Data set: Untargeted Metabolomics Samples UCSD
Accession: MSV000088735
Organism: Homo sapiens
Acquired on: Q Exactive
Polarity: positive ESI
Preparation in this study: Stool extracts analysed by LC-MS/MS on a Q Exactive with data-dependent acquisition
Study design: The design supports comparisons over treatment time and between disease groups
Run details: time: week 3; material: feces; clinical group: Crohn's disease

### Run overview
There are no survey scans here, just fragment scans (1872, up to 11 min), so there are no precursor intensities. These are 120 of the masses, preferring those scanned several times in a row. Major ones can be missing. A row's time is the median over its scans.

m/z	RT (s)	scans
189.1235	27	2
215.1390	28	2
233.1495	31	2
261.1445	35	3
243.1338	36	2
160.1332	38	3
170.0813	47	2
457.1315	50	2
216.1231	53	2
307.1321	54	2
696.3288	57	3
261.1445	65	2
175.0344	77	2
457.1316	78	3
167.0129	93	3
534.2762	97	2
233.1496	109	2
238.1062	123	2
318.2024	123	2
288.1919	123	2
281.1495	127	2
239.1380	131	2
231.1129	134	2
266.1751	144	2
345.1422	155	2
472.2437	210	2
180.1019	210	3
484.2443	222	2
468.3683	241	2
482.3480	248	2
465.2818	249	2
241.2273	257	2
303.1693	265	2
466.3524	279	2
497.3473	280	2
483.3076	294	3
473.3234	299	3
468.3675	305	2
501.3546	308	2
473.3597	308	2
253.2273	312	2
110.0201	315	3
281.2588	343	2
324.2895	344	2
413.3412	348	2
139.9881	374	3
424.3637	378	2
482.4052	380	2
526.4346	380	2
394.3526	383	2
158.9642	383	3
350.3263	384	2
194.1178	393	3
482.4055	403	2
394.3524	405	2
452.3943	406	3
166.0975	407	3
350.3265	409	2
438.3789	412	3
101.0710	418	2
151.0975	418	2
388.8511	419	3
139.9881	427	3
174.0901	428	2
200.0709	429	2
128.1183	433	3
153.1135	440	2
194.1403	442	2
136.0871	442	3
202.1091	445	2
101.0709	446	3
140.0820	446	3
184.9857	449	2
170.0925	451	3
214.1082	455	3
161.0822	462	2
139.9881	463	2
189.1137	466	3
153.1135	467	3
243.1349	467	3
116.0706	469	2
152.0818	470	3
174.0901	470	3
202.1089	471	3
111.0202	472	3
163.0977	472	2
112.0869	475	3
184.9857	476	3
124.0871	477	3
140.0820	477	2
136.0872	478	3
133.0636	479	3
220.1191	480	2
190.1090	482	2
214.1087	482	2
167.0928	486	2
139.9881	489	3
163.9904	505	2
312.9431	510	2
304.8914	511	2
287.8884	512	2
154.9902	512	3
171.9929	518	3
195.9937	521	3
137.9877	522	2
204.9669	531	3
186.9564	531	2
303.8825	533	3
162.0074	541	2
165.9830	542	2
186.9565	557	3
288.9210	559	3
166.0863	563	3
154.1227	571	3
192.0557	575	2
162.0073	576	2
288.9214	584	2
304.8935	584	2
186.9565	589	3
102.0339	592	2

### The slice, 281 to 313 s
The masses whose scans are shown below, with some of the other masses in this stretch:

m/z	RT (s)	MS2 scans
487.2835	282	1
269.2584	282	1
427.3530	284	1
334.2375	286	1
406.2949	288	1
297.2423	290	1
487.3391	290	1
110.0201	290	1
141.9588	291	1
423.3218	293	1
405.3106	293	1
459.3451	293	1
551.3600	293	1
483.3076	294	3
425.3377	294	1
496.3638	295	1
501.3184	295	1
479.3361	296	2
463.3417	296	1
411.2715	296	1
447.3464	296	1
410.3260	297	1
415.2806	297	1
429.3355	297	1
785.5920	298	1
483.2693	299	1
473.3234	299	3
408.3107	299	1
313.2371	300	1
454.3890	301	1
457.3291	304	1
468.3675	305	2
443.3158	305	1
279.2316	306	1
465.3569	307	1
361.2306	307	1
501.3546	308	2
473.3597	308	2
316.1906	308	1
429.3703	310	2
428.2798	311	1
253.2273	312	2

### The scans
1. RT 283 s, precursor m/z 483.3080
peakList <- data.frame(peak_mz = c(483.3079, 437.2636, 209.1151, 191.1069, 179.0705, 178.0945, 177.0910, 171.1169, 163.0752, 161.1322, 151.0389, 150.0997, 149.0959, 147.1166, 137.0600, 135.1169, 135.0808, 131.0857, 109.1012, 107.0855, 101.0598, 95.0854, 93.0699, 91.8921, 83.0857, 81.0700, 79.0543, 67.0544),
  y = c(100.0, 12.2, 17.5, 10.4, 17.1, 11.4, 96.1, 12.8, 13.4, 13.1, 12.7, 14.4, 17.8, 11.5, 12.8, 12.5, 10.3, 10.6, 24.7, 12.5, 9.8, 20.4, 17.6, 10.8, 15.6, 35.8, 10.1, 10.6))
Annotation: Tentative formulas, best first: C25H43N2O7+ 0.09. By mass alone: 171.1169 C13H15+, 161.1322 C12H17+, 149.0959 C10H13O+, 147.1166 C11H15+, 137.0600 C8H9O2+, 135.1169 C10H15+, 135.0808 C9H11O+, 131.0857 C10H11+, 109.1012 C8H13+, 107.0855 C8H11+, 101.0598 C5H9O2+, 95.0854 C7H11+, 93.0699 C7H9+, 83.0857 C6H11+, 81.0700 C6H9+, 79.0543 C6H7+, 67.0544 C5H7+.

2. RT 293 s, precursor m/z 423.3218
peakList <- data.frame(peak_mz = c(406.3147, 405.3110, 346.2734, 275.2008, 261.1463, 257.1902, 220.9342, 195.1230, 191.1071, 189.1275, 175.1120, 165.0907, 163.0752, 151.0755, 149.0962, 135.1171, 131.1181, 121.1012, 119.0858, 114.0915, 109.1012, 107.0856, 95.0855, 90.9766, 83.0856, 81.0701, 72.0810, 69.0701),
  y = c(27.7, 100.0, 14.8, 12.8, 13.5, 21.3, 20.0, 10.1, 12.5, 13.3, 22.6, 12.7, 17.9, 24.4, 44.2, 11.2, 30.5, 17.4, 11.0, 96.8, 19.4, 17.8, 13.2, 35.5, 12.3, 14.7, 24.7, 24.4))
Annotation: Composition C24H43N2O4+; not identified further. (p = 0.92).
Fragment ions: 405.3110: C24H41N2O3+ (loss of H2O); 346.2734: C22H36NO2+ (loss of C2H7NO2); 275.2008: C18H27O2+; 191.1071: C12H15O2+; 189.1275: C13H17O+; 175.1120: C12H15O+; 165.0907: C10H13O2+; 163.0752: C10H11O2+; 151.0755: C9H11O2+; 149.0962: C10H13O+; 135.1171: C10H15+; 131.1181: C6H15N2O+; 121.1012: C9H13+; 119.0858: C9H11+; 114.0915: C6H12NO+; 109.1012: C8H13+; 107.0856: C8H11+; 95.0855: C7H11+; 83.0856: C6H11+; 81.0701: C6H9+; 72.0810: C4H10N+; 69.0701: C5H9+

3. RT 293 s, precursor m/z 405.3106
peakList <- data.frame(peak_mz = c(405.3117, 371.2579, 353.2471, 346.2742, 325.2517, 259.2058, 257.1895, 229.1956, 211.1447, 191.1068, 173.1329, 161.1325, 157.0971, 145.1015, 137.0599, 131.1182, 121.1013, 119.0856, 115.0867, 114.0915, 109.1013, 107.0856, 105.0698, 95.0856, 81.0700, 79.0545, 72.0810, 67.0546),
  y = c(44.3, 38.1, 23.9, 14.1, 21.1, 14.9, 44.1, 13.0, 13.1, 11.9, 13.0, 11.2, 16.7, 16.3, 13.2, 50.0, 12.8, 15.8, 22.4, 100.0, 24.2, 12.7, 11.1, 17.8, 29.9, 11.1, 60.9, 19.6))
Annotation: Likely formula C24H40N2O3 ([M+H]+, ion C24H41N2O3+). (p = 0.78).
Fragment ions: 405.3117: C24H41N2O3+ (precursor); 346.2742: C22H36NO2+ (loss of C2H5NO); 325.2517: C23H33O+; 259.2058: C18H27O+; 257.1895: C18H25O+; 229.1956: C17H25+; 211.1447: C11H19N2O2+; 191.1068: C12H15O2+; 173.1329: C13H17+; 161.1325: C12H17+; 157.0971: C7H13N2O2+; 145.1015: C11H13+; 137.0599: C8H9O2+; 131.1182: C6H15N2O+; 121.1013: C9H13+; 119.0856: C9H11+; 115.0867: C5H11N2O+; 114.0915: C6H12NO+; 109.1013: C8H13+; 107.0856: C8H11+; 105.0698: C8H9+; 95.0856: C7H11+; 81.0700: C6H9+; 79.0545: C6H7+; 72.0810: C4H10N+; 67.0546: C5H7+

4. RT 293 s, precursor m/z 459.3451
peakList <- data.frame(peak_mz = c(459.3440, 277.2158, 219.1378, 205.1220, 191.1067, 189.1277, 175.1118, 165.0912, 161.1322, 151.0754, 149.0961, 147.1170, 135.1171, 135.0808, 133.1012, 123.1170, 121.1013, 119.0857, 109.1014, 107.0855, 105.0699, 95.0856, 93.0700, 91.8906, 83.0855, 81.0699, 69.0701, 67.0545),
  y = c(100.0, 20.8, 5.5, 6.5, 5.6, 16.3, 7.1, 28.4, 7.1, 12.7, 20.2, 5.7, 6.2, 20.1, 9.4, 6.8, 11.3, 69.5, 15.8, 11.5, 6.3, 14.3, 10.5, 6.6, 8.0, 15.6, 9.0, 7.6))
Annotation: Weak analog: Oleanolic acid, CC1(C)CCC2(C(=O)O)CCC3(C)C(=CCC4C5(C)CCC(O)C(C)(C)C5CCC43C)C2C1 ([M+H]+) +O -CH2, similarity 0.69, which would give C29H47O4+. Tentative formulas, best first: C29H47O4+ 0.47. By mass alone: 165.0912 C10H13O2+, 161.1322 C12H17+, 149.0961 C10H13O+, 147.1170 C11H15+, 135.1171 C10H15+, 135.0808 C9H11O+, 133.1012 C10H13+, 123.1170 C9H15+, 121.1013 C9H13+, 119.0857 C9H11+, 109.1014 C8H13+, 107.0855 C8H11+, 105.0699 C8H9+, 95.0856 C7H11+, 93.0700 C7H9+, 83.0855 C6H11+, 81.0699 C6H9+, 69.0701 C5H9+, 67.0545 C5H7+.

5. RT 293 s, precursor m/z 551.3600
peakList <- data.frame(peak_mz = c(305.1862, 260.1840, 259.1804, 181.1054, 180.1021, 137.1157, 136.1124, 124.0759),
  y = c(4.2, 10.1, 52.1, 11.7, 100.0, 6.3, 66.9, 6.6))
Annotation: By mass alone: 136.1124 C9H14N+, 124.0759 C7H10NO+.

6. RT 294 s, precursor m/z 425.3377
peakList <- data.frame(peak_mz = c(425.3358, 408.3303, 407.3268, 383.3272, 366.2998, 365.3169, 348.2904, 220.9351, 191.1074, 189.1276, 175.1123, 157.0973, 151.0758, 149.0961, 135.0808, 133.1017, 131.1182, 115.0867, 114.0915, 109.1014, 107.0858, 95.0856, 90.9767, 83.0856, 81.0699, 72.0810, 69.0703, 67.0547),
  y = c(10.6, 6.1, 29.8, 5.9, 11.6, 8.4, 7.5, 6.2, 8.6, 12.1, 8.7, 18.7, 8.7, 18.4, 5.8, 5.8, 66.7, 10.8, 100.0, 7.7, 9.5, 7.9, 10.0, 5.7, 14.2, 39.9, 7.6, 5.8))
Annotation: C24H45N2O4+ fits the precursor's mass; [M+H]+ of C24H44N2O4. Structure not assigned.
Fragment ions: 425.3358: C24H45N2O4+ (precursor); 407.3268: C24H43N2O3+ (loss of H2O); 383.3272: C22H43N2O3+ (loss of C2H2O); 366.2998: C22H40NO3+ (loss of C2H5NO); 365.3169: C22H41N2O2+ (loss of C2H4O2); 348.2904: C22H38NO2+ (loss of C2H7NO2); 191.1074: C12H15O2+; 189.1276: C13H17O+; 175.1123: C12H15O+; 157.0973: C7H13N2O2+; 151.0758: C9H11O2+; 149.0961: C10H13O+; 135.0808: C9H11O+; 133.1017: C10H13+; 131.1182: C6H15N2O+; 115.0867: C5H11N2O+; 114.0915: C6H12NO+; 109.1014: C8H13+; 107.0858: C8H11+; 95.0856: C7H11+; 83.0856: C6H11+; 81.0699: C6H9+; 72.0810: C4H10N+; 69.0703: C5H9+; 67.0547: C5H7+

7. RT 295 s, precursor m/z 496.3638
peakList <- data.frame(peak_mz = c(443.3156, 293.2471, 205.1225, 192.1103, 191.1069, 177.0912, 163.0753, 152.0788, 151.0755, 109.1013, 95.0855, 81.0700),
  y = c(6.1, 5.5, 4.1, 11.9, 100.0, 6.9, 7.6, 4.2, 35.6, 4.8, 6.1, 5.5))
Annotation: Likely formula C28H46O6 ([M+NH4]+, ion C28H50NO6+). (p = 0.95).
Fragment ions: 443.3156: C28H43O4+ (loss of 2 H2O + NH3); 293.2471: C19H33O2+; 205.1225: C13H17O2+; 191.1069: C12H15O2+; 177.0912: C11H13O2+; 163.0753: C10H11O2+; 151.0755: C9H11O2+; 109.1013: C8H13+; 95.0855: C7H11+; 81.0700: C6H9+

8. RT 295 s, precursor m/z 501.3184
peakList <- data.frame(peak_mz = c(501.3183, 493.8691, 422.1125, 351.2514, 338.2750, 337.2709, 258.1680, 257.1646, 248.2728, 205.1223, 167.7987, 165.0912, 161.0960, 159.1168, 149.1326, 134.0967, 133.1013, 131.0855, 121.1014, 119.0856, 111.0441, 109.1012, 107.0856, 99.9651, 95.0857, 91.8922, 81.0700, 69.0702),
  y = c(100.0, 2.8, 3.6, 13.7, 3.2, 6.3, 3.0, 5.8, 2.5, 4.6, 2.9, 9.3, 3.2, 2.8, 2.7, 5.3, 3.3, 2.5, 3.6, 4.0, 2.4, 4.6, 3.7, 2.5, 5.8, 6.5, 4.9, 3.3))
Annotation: Elutes with scan 7, and together they fit one molecule, C28H46O6, as [M+NH4]+ there and [M+Na]+ here. So this ion is probably C28H46NaO6+.
Fragment ions: 501.3183: C28H46NaO6+ (precursor); 351.2514: C19H36NaO4+; 337.2709: C19H38NaO3+; 205.1223: C13H17O2+; 165.0912: C10H13O2+; 161.0960: C11H13O+; 159.1168: C12H15+; 149.1326: C11H17+; 133.1013: C10H13+; 131.0855: C10H11+; 121.1014: C9H13+; 119.0856: C9H11+; 111.0441: C6H7O2+; 109.1012: C8H13+; 107.0856: C8H11+; 95.0857: C7H11+; 81.0700: C6H9+; 69.0702: C5H9+

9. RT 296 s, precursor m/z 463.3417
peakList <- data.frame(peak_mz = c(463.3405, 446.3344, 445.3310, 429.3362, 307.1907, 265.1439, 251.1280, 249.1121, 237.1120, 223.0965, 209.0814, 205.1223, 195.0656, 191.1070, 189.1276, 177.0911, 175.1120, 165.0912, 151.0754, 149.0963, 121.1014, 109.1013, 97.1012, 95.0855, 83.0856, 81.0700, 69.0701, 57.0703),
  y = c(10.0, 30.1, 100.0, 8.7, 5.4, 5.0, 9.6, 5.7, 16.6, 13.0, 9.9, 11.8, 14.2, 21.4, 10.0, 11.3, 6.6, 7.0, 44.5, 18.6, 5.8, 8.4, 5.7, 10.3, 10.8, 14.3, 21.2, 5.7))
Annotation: Tentative composition C28H47O5+. (p = 0.77).
Fragment ions: 463.3405: C28H47O5+ (precursor); 445.3310: C28H45O4+ (loss of H2O); 307.1907: C18H27O4+; 265.1439: C15H21O4+; 251.1280: C14H19O4+; 249.1121: C14H17O4+; 237.1120: C13H17O4+; 223.0965: C12H15O4+; 209.0814: C11H13O4+; 205.1223: C13H17O2+; 195.0656: C10H11O4+; 191.1070: C12H15O2+; 189.1276: C13H17O+; 177.0911: C11H13O2+; 175.1120: C12H15O+; 165.0912: C10H13O2+; 151.0754: C9H11O2+; 149.0963: C10H13O+; 121.1014: C9H13+; 109.1013: C8H13+; 97.1012: C7H13+; 95.0855: C7H11+; 83.0856: C6H11+; 81.0700: C6H9+; 69.0701: C5H9+; 57.0703: C4H9+

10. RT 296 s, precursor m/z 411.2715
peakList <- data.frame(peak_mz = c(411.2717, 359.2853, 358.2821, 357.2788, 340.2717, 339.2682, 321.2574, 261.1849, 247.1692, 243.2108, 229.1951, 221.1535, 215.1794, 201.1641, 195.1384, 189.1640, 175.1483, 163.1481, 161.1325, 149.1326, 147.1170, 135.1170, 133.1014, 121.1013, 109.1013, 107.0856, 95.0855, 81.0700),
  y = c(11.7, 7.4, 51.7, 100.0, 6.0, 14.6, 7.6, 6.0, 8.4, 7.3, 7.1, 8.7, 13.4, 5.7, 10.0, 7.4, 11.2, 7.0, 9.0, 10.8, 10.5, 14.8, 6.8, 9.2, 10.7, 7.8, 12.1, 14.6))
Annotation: By mass alone: 163.1481 C12H19+, 161.1325 C12H17+, 149.1326 C11H17+, 147.1170 C11H15+, 135.1170 C10H15+, 133.1014 C10H13+, 121.1013 C9H13+, 109.1013 C8H13+, 107.0856 C8H11+, 95.0855 C7H11+, 81.0700 C6H9+.

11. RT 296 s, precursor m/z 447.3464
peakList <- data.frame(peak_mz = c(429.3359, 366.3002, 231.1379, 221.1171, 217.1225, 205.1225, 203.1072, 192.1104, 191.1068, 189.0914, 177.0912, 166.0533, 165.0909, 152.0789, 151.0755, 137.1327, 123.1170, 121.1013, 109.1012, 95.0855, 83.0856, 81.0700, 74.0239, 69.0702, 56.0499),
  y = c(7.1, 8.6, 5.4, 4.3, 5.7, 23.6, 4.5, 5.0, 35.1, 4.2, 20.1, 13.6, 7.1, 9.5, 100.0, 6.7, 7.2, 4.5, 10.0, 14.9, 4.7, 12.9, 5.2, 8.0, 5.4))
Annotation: Composition C28H47O4+; not identified further. (p = 0.99). Class: Prenol lipids.
Fragment ions: 429.3359: C28H45O3+ (loss of H2O); 231.1379: C15H19O2+; 221.1171: C13H17O3+; 217.1225: C14H17O2+; 205.1225: C13H17O2+; 203.1072: C13H15O2+; 191.1068: C12H15O2+; 189.0914: C12H13O2+; 177.0912: C11H13O2+; 165.0909: C10H13O2+; 151.0755: C9H11O2+; 137.1327: C10H17+; 123.1170: C9H15+; 121.1013: C9H13+; 109.1012: C8H13+; 95.0855: C7H11+; 83.0856: C6H11+; 81.0700: C6H9+; 69.0702: C5H9+

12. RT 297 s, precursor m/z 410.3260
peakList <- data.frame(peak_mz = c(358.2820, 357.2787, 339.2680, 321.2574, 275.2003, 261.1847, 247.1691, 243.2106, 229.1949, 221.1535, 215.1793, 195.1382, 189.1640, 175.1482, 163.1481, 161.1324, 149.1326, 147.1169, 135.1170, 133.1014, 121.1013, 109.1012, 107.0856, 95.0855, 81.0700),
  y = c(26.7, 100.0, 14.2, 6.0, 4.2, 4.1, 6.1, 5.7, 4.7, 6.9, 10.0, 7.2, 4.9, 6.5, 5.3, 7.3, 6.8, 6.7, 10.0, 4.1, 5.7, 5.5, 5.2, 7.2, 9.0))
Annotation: Putatively Deoxycholic acid (C24H40O4, [M+NH4]+): CC(CCC(=O)O)C1CCC2C3CCC4CC(O)CCC4(C)C3CC(O)C12C Ambiguous: ChenoDeoxyCholic acid (CC(CCC(=O)O)C1CCC2C3C(O)CC4CC(O)CCC4(C)C3CCC12C) fits too.
Fragment ions: 357.2787: C24H37O2+ (loss of 2 H2O + NH3); 339.2680: C24H35O+; 321.2574: C24H33+; 221.1535: C14H21O2+; 215.1793: C16H23+; 195.1382: C12H19O2+; 189.1640: C14H21+; 175.1482: C13H19+; 163.1481: C12H19+; 161.1324: C12H17+; 149.1326: C11H17+; 147.1169: C11H15+; 135.1170: C10H15+; 133.1014: C10H13+; 121.1013: C9H13+; 109.1012: C8H13+; 107.0856: C8H11+; 95.0855: C7H11+; 81.0700: C6H9+

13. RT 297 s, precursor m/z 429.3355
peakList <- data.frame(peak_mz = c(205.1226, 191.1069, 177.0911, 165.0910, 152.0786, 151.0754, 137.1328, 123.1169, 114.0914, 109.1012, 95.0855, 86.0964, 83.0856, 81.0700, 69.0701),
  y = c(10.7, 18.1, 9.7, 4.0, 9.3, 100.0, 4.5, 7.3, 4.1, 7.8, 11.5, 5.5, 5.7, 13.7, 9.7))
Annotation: Composition C28H45O3+; not identified further. (p = 0.99). Class: Prenol lipids.
Fragment ions: 205.1226: C13H17O2+; 191.1069: C12H15O2+; 177.0911: C11H13O2+; 165.0910: C10H13O2+; 151.0754: C9H11O2+; 137.1328: C10H17+; 123.1169: C9H15+; 109.1012: C8H13+; 95.0855: C7H11+; 83.0856: C6H11+; 81.0700: C6H9+; 69.0701: C5H9+

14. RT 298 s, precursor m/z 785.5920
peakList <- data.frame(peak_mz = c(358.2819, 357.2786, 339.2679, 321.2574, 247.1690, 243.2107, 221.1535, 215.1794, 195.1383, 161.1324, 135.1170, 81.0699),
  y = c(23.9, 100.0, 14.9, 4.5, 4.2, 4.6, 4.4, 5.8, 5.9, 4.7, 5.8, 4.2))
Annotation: Appears at about the same time as scan 12, and together they fit one molecule, C24H40O4, as [M+NH4]+ there and [2M+H]+ here. That would make the ion C48H81O8+.
Fragment ions: 357.2786: C24H37O2+; 339.2679: C24H35O+; 321.2574: C24H33+; 247.1690: C16H23O2+; 243.2107: C18H27+; 221.1535: C14H21O2+; 215.1794: C16H23+; 195.1383: C12H19O2+; 161.1324: C12H17+; 135.1170: C10H15+; 81.0699: C6H9+

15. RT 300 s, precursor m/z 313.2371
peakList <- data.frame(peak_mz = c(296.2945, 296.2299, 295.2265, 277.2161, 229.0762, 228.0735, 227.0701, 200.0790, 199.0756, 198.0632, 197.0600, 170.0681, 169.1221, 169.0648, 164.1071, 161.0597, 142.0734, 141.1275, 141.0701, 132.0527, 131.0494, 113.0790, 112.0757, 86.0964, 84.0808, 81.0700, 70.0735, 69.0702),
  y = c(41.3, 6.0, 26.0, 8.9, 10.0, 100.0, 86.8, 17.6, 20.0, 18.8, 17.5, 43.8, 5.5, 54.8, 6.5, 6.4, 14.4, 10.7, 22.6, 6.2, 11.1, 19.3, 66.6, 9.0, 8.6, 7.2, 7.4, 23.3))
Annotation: Composition C18H33O4+; not identified further. This scan alone may not settle the call. Much of the strong signal is not assigned to this ion.

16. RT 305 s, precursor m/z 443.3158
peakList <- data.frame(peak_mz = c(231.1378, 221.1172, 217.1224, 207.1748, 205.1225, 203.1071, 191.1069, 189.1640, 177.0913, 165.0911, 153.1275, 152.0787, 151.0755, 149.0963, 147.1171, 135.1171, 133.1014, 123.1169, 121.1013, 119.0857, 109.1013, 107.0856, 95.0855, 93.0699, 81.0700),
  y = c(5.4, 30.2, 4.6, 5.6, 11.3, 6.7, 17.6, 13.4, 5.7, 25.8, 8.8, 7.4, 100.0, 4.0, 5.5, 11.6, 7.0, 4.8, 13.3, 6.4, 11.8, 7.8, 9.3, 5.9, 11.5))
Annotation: Composition C28H43O4+; not identified further. (p = 0.99). Class: Prenol lipids.
Fragment ions: 231.1378: C15H19O2+; 221.1172: C13H17O3+; 217.1224: C14H17O2+; 207.1748: C14H23O+; 205.1225: C13H17O2+; 203.1071: C13H15O2+; 191.1069: C12H15O2+; 189.1640: C14H21+; 177.0913: C11H13O2+; 165.0911: C10H13O2+; 153.1275: C10H17O+; 151.0755: C9H11O2+; 149.0963: C10H13O+; 147.1171: C11H15+; 135.1171: C10H15+; 133.1014: C10H13+; 123.1169: C9H15+; 121.1013: C9H13+; 119.0857: C9H11+; 109.1013: C8H13+; 107.0856: C8H11+; 95.0855: C7H11+; 93.0699: C7H9+; 81.0700: C6H9+

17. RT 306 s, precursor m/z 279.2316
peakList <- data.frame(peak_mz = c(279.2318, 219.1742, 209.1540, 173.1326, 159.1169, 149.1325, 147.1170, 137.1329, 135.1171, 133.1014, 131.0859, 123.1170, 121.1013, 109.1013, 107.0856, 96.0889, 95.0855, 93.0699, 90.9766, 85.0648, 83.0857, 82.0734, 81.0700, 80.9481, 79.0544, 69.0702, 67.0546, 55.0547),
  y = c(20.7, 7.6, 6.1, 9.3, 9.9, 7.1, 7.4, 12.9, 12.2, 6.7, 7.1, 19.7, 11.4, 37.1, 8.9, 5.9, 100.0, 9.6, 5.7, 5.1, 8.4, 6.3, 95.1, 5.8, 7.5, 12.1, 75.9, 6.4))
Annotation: Composition C18H31O2+; not identified further. (p = 1.00). Class: Fatty Acyls.
Fragment ions: 279.2318: C18H31O2+ (precursor); 219.1742: C15H23O+ (loss of C3H8O); 209.1540: C13H21O2+ (loss of C5H10); 149.1325: C11H17+; 147.1170: C11H15+; 137.1329: C10H17+; 135.1171: C10H15+; 133.1014: C10H13+; 131.0859: C10H11+; 123.1170: C9H15+; 121.1013: C9H13+; 109.1013: C8H13+; 107.0856: C8H11+; 95.0855: C7H11+; 93.0699: C7H9+; 85.0648: C5H9O+; 83.0857: C6H11+; 81.0700: C6H9+; 79.0544: C6H7+; 69.0702: C5H9+; 67.0546: C5H7+; 55.0547: C4H7+

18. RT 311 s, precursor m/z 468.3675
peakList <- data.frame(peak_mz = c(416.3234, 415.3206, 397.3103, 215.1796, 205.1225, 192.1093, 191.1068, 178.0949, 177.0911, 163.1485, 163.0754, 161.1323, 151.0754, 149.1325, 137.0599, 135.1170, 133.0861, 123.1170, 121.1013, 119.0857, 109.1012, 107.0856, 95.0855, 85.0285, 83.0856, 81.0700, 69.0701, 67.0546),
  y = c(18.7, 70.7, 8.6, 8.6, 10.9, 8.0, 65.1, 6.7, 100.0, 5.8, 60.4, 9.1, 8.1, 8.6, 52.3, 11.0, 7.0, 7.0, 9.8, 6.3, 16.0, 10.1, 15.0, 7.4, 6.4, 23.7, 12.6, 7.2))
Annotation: Likely formula C27H46O5 ([M+NH4]+, ion C27H50NO5+). (p = 0.90). Class: Steroids and steroid derivatives.
Fragment ions: 415.3206: C27H43O3+ (loss of 2 H2O + NH3); 397.3103: C27H41O2+; 215.1796: C16H23+; 205.1225: C13H17O2+; 191.1068: C12H15O2+; 177.0911: C11H13O2+; 163.1485: C12H19+; 163.0754: C10H11O2+; 161.1323: C12H17+; 151.0754: C9H11O2+; 149.1325: C11H17+; 137.0599: C8H9O2+; 135.1170: C10H15+; 123.1170: C9H15+; 121.1013: C9H13+; 119.0857: C9H11+; 109.1012: C8H13+; 107.0856: C8H11+; 95.0855: C7H11+; 85.0285: C4H5O2+; 83.0856: C6H11+; 81.0700: C6H9+; 69.0701: C5H9+; 67.0546: C5H7+

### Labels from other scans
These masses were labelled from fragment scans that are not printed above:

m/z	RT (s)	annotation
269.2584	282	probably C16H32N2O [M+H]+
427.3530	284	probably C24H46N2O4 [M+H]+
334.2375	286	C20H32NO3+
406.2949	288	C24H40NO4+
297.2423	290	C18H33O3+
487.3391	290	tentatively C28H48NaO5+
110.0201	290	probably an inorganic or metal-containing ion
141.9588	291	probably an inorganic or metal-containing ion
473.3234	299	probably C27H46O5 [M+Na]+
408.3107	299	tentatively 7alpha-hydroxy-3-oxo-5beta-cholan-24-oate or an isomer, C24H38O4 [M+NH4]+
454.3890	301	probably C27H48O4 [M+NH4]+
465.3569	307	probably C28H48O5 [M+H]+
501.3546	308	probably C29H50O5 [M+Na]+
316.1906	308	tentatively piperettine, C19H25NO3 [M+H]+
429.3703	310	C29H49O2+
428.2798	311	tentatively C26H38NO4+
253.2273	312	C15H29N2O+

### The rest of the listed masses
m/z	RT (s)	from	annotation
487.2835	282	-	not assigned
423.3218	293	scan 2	C24H43N2O4+
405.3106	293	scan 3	probably C24H40N2O3 [M+H]+
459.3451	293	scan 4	not assigned
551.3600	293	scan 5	not assigned
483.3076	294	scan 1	not assigned
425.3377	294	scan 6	probably C24H44N2O4 [M+H]+
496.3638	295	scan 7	probably C28H46O6 [M+NH4]+
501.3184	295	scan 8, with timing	probably [M+Na]+ of the molecule that gives 496.3638 (C28H46O6)
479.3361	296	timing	probably [M+H]+ of the molecule that gives 496.3638 (C28H46O6)
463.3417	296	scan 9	tentatively C28H47O5+
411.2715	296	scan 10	not assigned
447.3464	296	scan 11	C28H47O4+
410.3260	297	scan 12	putatively Deoxycholic acid or an isomer, C24H40O4 [M+NH4]+
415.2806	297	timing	probably [M+Na]+ of the molecule that gives 410.3260 (putatively Deoxycholic acid or an isomer)
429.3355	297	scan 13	C28H45O3+
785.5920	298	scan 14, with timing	probably [2M+H]+ of the molecule that gives 410.3260 (putatively Deoxycholic acid or an isomer)
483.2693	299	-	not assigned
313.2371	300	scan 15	probably C18H33O4+ (the spectrum may be mixed)
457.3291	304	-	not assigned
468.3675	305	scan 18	probably C27H46O5 [M+NH4]+
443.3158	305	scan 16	C28H43O4+
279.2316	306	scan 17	C18H31O2+
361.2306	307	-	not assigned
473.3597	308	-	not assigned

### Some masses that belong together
- At 295 s, 3 masses probably come from one molecule, C28H46O6: 496.3638 [M+NH4]+, 479.3361 [M+H]+ and 501.3184 [M+Na]+.
- At 297 s, 3 masses probably come from one molecule, putatively Deoxycholic acid or an isomer (C24H40O4): 410.3260 [M+NH4]+, 415.2806 [M+Na]+ and 785.5920 [2M+H]+.